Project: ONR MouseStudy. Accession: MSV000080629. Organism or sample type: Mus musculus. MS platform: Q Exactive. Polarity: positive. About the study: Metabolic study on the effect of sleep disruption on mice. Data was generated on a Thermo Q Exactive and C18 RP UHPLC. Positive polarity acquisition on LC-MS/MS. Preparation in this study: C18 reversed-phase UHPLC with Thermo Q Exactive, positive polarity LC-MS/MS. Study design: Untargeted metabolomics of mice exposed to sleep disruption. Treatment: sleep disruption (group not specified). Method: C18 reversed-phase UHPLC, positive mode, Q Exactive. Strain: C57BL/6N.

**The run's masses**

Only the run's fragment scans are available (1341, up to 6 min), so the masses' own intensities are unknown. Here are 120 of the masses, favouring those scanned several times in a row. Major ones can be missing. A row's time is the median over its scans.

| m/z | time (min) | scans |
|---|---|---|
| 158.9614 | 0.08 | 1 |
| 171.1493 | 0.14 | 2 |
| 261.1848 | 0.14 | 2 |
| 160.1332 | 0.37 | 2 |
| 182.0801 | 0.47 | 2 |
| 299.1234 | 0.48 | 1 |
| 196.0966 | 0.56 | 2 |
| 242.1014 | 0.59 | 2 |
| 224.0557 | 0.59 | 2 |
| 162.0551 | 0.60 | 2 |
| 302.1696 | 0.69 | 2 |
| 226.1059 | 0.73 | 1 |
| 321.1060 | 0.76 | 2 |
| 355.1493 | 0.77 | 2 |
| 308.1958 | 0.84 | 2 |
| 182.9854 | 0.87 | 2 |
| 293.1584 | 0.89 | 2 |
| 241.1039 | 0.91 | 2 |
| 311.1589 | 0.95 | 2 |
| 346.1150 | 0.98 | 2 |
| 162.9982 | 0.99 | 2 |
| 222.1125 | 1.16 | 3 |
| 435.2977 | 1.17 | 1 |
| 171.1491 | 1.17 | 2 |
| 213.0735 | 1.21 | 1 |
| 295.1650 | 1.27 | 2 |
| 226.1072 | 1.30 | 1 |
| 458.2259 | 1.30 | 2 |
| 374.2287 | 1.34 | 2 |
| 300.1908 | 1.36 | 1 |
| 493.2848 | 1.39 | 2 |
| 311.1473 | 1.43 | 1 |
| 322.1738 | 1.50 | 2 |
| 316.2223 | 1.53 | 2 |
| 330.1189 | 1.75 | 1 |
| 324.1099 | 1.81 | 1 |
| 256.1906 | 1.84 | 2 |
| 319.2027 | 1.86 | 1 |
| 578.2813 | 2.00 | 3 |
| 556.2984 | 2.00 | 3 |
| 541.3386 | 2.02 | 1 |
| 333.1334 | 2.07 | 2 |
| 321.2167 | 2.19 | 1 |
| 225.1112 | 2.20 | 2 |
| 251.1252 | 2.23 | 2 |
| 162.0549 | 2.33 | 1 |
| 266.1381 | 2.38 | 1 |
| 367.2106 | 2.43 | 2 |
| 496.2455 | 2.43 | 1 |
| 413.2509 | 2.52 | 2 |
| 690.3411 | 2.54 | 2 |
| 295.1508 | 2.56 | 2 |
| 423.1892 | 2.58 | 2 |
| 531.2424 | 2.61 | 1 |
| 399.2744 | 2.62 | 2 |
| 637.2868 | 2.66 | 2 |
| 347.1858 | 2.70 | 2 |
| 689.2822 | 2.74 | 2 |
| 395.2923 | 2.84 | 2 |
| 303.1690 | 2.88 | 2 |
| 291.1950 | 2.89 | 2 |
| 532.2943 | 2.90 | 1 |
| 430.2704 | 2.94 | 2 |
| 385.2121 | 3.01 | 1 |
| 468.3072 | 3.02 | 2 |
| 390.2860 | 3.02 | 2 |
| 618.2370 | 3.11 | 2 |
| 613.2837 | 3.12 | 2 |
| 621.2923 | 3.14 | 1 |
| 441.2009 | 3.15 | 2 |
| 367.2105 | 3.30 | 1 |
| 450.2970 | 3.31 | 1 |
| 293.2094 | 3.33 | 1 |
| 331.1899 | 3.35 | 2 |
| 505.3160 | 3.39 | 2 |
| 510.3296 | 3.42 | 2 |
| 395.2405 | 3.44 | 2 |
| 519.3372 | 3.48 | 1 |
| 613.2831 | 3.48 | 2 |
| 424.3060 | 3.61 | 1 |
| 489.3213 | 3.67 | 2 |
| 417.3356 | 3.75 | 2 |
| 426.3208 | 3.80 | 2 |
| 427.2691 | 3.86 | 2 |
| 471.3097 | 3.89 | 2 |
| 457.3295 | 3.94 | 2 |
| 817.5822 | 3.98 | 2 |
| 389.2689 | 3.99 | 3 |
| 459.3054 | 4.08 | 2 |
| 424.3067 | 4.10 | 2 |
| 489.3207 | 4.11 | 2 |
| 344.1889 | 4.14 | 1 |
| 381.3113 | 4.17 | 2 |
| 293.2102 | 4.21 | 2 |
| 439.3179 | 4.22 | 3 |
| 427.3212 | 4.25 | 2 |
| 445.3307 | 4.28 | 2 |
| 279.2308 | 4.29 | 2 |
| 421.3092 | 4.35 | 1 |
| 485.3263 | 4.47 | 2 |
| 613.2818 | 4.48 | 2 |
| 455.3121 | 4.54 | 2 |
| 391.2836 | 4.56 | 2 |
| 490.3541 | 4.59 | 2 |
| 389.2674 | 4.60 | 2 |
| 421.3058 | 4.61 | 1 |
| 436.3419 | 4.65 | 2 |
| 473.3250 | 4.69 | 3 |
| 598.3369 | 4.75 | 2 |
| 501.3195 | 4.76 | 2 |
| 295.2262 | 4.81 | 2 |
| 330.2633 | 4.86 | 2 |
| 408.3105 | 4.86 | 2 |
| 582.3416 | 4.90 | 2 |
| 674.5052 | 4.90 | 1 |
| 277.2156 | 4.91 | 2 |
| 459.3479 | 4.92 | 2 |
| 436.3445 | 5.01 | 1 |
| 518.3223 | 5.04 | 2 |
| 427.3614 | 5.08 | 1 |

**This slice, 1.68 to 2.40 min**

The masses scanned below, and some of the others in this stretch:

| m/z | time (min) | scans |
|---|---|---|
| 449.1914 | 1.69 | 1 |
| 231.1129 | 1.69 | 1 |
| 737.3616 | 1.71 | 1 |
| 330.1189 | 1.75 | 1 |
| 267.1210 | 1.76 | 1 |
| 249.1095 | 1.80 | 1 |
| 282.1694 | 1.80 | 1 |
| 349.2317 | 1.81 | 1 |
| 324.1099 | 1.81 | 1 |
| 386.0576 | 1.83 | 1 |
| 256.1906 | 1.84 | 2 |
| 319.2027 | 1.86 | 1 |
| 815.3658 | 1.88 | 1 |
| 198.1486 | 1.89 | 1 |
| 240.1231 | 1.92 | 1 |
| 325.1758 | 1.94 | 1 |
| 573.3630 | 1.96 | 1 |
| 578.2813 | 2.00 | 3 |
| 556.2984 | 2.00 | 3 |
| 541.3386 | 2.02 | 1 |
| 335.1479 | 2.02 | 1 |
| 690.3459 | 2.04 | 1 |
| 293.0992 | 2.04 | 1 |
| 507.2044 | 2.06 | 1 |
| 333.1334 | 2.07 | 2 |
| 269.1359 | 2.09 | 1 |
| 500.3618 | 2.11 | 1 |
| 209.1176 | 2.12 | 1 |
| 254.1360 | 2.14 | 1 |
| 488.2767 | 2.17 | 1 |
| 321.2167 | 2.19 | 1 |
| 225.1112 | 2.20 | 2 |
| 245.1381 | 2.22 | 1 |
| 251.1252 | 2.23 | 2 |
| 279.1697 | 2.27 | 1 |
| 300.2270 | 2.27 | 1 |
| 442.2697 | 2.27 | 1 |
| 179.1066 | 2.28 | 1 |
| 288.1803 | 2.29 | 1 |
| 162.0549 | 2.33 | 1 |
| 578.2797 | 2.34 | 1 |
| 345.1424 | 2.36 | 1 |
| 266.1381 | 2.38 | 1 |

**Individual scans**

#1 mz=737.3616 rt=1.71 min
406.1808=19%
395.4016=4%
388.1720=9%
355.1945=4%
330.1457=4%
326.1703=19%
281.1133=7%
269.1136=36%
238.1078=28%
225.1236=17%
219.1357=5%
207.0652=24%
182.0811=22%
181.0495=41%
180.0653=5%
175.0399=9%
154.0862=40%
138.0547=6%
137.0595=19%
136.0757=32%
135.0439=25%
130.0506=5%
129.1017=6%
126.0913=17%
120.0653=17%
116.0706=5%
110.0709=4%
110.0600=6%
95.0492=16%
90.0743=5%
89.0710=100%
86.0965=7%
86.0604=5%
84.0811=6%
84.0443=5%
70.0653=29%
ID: Fragments with one fitting formula: 120.0653 C4H10NO3+, 89.0710 C3H9N2O+, 86.0965 C5H12N+, 84.0811 C5H10N+, 70.0653 C4H8N+.

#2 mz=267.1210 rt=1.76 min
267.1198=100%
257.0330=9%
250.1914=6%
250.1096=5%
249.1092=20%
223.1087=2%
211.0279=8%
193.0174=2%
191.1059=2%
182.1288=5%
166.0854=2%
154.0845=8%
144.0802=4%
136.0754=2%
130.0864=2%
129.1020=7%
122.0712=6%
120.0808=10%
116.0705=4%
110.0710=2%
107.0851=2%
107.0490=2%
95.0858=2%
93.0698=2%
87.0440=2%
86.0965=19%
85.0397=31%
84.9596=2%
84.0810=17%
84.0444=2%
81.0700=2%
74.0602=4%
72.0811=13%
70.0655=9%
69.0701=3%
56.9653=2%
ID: Fragments with one fitting formula: 120.0808 C8H10N+, 86.0965 C5H12N+, 85.0397 C3H5N2O+, 84.0810 C5H10N+, 72.0811 C4H10N+. Tentative formulas, best first: C10H15N6O3+ 0.34.

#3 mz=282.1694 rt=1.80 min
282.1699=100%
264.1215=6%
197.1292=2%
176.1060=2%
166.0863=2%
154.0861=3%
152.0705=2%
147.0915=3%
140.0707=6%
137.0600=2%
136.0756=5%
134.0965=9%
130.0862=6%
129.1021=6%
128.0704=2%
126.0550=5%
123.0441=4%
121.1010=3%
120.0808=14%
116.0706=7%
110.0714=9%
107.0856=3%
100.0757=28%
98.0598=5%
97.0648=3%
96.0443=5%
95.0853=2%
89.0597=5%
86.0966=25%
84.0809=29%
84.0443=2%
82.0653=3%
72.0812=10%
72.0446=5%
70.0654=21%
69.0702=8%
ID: Likely formula C15H23NO4 ([M+H]+, ion C15H24NO4+). Estimated probability 0.73.

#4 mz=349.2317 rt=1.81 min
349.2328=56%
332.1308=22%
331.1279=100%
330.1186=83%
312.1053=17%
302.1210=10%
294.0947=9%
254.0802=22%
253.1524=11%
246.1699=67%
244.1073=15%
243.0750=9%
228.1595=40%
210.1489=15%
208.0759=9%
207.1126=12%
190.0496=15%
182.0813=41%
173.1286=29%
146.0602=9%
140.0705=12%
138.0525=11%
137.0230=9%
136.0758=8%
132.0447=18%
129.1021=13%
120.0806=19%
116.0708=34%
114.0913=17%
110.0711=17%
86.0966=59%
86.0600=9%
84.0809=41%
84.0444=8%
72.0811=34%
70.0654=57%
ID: Fragments with one fitting formula: 116.0708 C5H10NO2+, 86.0966 C5H12N+, 84.0809 C5H10N+, 72.0811 C4H10N+, 70.0654 C4H8N+.

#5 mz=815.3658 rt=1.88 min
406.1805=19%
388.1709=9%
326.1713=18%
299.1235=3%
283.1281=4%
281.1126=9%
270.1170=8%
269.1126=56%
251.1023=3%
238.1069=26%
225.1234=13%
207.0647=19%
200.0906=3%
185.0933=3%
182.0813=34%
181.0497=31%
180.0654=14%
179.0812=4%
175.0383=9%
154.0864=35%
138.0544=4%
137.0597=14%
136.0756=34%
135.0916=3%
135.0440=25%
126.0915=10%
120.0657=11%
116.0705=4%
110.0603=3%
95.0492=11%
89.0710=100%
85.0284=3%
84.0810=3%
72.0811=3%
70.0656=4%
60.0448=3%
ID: Fragments with one fitting formula: 120.0657 C4H10NO3+, 89.0710 C3H9N2O+.

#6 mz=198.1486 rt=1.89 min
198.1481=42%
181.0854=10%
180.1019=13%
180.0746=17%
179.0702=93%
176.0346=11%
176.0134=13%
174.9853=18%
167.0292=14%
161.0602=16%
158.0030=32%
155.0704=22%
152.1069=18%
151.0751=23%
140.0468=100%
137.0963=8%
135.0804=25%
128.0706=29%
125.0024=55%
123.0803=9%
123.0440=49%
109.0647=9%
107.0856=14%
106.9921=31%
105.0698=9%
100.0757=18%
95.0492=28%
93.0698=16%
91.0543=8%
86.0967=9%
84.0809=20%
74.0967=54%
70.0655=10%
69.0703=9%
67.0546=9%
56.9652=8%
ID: Precursor loses C2H6O to 152.1069, C3H9NO2 to 107.0856. Ion formula probably C11H20NO2+. Some main peaks are unassigned, so the spectrum may be mixed.

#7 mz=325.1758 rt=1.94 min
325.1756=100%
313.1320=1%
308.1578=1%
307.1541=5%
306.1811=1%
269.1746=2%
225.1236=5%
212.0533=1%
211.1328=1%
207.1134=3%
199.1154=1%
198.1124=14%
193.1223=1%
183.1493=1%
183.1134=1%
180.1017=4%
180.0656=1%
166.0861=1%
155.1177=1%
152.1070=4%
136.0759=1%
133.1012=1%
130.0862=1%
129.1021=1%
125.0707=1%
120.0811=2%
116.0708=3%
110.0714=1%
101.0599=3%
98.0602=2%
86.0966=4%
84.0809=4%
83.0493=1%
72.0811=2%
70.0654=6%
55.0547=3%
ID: Ion formula probably C16H25N2O5+. Estimated probability 0.55.

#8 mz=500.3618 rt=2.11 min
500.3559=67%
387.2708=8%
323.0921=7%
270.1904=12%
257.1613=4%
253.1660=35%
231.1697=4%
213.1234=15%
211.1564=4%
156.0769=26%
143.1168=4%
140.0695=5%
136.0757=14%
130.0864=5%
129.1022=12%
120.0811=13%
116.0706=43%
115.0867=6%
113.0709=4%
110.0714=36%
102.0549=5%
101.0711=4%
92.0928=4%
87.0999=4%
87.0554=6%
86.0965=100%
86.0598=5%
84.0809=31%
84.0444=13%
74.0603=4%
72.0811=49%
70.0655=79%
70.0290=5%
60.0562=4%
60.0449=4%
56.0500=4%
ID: Fragments with one fitting formula: 116.0706 C5H10NO2+, 86.0965 C5H12N+, 84.0809 C5H10N+, 72.0811 C4H10N+, 70.0655 C4H8N+.

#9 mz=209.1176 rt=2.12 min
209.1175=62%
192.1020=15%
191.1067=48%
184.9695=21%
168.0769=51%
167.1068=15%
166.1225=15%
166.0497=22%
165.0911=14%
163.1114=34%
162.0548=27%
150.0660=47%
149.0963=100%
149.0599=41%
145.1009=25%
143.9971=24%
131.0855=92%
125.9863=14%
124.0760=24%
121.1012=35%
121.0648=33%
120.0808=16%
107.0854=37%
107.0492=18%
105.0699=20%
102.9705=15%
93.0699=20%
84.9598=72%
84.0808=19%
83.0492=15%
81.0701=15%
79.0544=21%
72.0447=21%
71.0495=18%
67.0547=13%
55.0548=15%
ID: Precursor loses H2O to 191.1067, CH2O2 to 163.1114, C2H4O2 to 149.0963, CH2O2 + H2O to 145.1009. Fragments with one fitting formula: 145.1009 C11H13+, 131.0855 C10H11+, 107.0854 C8H11+, 79.0544 C6H7+, 72.0447 C3H6NO+.

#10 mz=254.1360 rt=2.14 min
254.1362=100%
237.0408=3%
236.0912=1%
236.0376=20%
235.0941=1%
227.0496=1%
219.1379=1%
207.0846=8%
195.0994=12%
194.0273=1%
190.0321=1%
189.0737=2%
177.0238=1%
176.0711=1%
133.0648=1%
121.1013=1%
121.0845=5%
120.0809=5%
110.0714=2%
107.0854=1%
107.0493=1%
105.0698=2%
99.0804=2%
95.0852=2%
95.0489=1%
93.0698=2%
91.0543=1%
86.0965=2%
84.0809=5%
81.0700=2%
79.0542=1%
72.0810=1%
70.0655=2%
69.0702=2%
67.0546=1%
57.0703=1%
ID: Ion formula probably C11H21NNaO4+. This ion alone may not settle the call.

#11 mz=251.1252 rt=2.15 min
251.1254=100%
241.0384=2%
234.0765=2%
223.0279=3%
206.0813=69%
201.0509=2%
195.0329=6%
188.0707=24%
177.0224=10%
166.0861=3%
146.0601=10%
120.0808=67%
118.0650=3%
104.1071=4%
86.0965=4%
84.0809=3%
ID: Fragments with one fitting formula: 120.0808 C8H10N+, 104.1071 C5H14NO+, 86.0965 C5H12N+.

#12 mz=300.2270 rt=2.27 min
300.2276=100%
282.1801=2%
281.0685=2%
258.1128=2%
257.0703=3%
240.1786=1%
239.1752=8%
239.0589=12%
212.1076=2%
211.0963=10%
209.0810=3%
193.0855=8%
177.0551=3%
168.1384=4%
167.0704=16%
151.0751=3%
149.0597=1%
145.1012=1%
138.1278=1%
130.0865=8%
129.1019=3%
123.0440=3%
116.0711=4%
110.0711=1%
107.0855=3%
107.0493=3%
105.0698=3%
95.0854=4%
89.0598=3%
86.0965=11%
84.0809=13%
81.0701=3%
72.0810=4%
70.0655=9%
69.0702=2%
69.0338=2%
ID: Fragments with one fitting formula: 116.0711 C5H10NO2+, 86.0965 C5H12N+, 84.0809 C5H10N+, 72.0810 C4H10N+, 70.0655 C4H8N+.

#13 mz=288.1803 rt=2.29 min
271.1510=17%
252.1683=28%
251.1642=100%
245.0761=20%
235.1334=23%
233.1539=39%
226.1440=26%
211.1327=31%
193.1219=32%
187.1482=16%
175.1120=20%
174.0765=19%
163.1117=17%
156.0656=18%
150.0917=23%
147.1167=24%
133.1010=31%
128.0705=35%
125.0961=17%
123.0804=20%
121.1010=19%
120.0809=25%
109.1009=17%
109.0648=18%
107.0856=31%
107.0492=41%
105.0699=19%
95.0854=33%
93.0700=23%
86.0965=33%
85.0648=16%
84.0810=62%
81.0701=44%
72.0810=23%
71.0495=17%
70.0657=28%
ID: Ion formula probably C14H26NO5+. Estimated probability 0.78.

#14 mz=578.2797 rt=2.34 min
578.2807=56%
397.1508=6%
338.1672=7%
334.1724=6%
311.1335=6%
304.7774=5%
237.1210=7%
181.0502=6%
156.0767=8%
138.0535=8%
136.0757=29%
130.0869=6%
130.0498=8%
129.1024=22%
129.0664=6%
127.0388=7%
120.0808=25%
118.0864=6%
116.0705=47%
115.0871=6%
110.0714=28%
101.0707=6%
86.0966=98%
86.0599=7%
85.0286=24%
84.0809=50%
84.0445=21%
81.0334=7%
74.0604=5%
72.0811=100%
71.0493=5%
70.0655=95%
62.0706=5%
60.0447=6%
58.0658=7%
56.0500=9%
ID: Likely formula C25H41N5O9 ([M+Na]+, ion C25H41N5NaO9+). This scan alone may not settle the call. Estimated probability 0.82.

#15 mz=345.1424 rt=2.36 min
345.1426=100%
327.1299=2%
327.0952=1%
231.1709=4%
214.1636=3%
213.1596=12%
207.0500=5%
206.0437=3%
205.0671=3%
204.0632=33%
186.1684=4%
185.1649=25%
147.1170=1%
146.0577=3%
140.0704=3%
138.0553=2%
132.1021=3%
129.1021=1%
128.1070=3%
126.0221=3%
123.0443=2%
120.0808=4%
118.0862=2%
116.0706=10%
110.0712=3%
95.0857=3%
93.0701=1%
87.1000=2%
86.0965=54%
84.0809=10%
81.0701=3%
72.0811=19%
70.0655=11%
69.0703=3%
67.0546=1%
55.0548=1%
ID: Ion formula probably C18H21N2O5+. This ion alone may not settle the call. Estimated probability 0.55.

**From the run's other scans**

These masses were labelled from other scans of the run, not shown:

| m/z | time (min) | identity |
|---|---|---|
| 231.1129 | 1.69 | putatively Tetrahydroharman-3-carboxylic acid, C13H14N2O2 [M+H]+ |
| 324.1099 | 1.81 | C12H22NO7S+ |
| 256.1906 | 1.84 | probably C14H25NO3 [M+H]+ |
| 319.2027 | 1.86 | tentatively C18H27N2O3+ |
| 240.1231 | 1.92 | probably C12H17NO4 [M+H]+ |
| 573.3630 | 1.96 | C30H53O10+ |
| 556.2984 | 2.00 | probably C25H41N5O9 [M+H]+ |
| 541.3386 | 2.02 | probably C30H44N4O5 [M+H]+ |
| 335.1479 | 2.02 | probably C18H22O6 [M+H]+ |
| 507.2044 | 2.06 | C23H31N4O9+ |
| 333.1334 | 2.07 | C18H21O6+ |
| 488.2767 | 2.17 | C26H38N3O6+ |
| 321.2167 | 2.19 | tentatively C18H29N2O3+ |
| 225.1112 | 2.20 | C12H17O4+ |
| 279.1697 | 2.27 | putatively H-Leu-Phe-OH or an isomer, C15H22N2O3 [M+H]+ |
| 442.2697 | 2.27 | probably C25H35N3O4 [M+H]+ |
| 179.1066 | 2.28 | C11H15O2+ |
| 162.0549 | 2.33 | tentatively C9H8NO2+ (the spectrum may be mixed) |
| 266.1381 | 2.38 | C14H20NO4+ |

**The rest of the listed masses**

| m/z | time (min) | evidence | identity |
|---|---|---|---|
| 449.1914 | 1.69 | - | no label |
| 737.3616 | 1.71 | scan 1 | no label |
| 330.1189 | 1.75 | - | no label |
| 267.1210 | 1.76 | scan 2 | no label |
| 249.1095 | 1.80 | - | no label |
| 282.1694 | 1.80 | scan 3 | probably C15H23NO4 [M+H]+ |
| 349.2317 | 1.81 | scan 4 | no label |
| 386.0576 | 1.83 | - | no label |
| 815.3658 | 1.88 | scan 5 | no label |
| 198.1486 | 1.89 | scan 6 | tentatively C11H20NO2+ (the spectrum may be mixed) |
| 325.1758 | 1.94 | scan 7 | tentatively C16H25N2O5+ |
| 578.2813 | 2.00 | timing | probably [M+Na]+ of the molecule that gives 556.2984 (C25H41N5O9) |
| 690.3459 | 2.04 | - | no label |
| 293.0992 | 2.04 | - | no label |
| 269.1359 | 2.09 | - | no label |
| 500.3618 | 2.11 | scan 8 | no label |
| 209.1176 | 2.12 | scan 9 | no label |
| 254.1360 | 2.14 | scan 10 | tentatively C11H21NNaO4+ |
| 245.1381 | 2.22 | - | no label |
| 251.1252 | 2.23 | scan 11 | no label |
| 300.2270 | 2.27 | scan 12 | no label |
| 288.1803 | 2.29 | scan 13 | tentatively C14H26NO5+ |
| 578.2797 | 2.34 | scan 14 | probably C25H41N5O9 [M+Na]+ |
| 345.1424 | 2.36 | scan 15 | tentatively C18H21N2O5+ |

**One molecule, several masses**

- At 2.00 min, 2 masses probably come from one molecule, C25H41N5O9: 556.2984 [M+H]+ and 578.2813 [M+Na]+.